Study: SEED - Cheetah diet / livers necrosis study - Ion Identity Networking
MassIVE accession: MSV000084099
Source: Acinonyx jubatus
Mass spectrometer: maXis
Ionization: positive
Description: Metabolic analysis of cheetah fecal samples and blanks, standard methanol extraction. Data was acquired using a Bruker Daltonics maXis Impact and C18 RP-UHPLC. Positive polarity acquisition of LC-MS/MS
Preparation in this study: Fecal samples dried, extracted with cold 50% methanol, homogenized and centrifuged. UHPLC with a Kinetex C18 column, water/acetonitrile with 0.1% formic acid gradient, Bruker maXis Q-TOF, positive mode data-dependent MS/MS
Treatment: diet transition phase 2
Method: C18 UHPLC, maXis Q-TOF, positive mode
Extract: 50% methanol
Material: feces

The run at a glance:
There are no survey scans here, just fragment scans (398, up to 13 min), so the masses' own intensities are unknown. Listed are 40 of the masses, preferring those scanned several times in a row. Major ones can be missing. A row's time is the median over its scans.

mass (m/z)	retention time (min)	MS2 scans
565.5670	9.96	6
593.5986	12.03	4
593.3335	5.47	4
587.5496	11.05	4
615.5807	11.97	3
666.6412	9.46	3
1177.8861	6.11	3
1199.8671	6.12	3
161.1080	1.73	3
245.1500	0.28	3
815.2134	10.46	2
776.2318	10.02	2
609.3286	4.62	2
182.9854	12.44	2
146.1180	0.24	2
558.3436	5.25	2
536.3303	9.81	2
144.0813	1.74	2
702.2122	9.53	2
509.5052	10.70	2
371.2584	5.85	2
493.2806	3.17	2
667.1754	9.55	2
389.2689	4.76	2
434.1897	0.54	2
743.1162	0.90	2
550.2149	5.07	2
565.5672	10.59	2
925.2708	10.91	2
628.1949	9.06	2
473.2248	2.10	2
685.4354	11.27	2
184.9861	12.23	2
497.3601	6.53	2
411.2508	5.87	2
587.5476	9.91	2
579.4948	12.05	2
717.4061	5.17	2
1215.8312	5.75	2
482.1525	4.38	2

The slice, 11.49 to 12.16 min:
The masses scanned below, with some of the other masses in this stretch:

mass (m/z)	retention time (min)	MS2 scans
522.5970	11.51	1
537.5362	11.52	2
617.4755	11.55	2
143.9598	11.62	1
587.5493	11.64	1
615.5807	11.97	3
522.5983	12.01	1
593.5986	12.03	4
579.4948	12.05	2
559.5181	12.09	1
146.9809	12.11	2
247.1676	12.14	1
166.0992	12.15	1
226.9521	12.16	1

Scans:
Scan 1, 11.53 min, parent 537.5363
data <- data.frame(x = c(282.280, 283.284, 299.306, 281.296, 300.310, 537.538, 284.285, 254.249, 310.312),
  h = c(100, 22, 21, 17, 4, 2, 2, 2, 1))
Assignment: Tentatively N-[2-(hexadecanoylamino)ethyl]hexadecanamide, CCCCCCCCCCCCCCCC(=O)NCCNC(=O)CCCCCCCCCCCCCCC or a related isomer (C34H68N2O2, [M+H]+). Estimated probability 0.68. Likely class: Fatty Acyls.
Assigned peaks: 281.296 C18H37N2+; 282.280 C18H36NO+; 299.306 C18H39N2O+; 537.538 C34H69N2O2+ (precursor)

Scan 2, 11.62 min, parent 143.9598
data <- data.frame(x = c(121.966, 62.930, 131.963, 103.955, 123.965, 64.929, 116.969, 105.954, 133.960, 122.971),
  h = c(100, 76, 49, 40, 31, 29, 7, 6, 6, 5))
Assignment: Likely inorganic or metal-containing ion. Estimated probability 0.80.

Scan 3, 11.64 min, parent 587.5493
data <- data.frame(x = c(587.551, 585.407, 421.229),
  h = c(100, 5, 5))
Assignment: Likely inorganic or metal-containing ion. This scan alone may not settle the call. Estimated probability 0.78.

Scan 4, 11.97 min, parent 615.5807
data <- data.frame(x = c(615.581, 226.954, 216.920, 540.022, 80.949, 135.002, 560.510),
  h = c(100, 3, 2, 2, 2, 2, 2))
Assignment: Composition C38H76N2NaO2+; not identified further. Another ion of the same compound would help confirm this.

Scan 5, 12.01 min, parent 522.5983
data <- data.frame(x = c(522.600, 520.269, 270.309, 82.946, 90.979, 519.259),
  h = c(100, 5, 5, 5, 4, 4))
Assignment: Ion formula probably C36H76N+.

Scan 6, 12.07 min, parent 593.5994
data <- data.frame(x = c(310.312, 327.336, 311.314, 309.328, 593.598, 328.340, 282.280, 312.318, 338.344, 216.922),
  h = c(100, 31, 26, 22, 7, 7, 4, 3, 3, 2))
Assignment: [M+H]+ of C38H76N2O2; probably CCCCCCCCCCCCCCCCCC(=O)NCCNC(=O)CCCCCCCCCCCCCCCCC or a near isomer. Estimated probability 0.75. Likely class: Fatty Acyls.
Assigned peaks: 309.328 C20H41N2+; 310.312 C20H40NO+; 593.598 C38H77N2O2+ (precursor)

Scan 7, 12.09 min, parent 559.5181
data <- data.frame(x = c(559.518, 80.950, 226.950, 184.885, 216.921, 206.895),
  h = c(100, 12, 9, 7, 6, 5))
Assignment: Likely inorganic or metal-containing ion. Estimated probability 0.65.

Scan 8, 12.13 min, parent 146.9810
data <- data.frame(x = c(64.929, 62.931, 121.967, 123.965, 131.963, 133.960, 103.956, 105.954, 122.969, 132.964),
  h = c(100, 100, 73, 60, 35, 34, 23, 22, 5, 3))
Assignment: Likely inorganic or metal-containing ion. Estimated probability 0.80.

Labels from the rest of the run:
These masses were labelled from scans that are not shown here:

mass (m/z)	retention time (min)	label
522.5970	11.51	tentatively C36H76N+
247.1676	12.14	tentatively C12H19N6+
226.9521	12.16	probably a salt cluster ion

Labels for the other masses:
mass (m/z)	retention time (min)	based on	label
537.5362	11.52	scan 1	tentatively N-[2-(hexadecanoylamino)ethyl]hexadecanamide or an isomer, C34H68N2O2 [M+H]+, usually a lab contaminant
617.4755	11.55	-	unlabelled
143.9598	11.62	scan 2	probably an inorganic or metal-containing ion
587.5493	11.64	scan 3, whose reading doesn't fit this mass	unlabelled
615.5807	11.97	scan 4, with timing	probably [M+Na]+ of the molecule that gives 593.5986 (C38H76N2O2), usually a lab contaminant
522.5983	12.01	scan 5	tentatively C36H76N+
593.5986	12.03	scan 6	likely CCCCCCCCCCCCCCCCCC(=O)NCCNC(=O)CCCCCCCCCCCCCCCCC or an isomer, C38H76N2O2 [M+H]+, usually a lab contaminant
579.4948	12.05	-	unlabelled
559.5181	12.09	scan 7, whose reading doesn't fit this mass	unlabelled
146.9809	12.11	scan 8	probably an inorganic or metal-containing ion
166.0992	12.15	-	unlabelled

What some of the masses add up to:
- At 12.03 min, 2 masses probably come from one molecule, likely CCCCCCCCCCCCCCCCCC(=O)NCCNC(=O)CCCCCCCCCCCCCCCCC or an isomer (C38H76N2O2), usually a lab contaminant: 593.5986 [M+H]+ and 615.5807 [M+Na]+.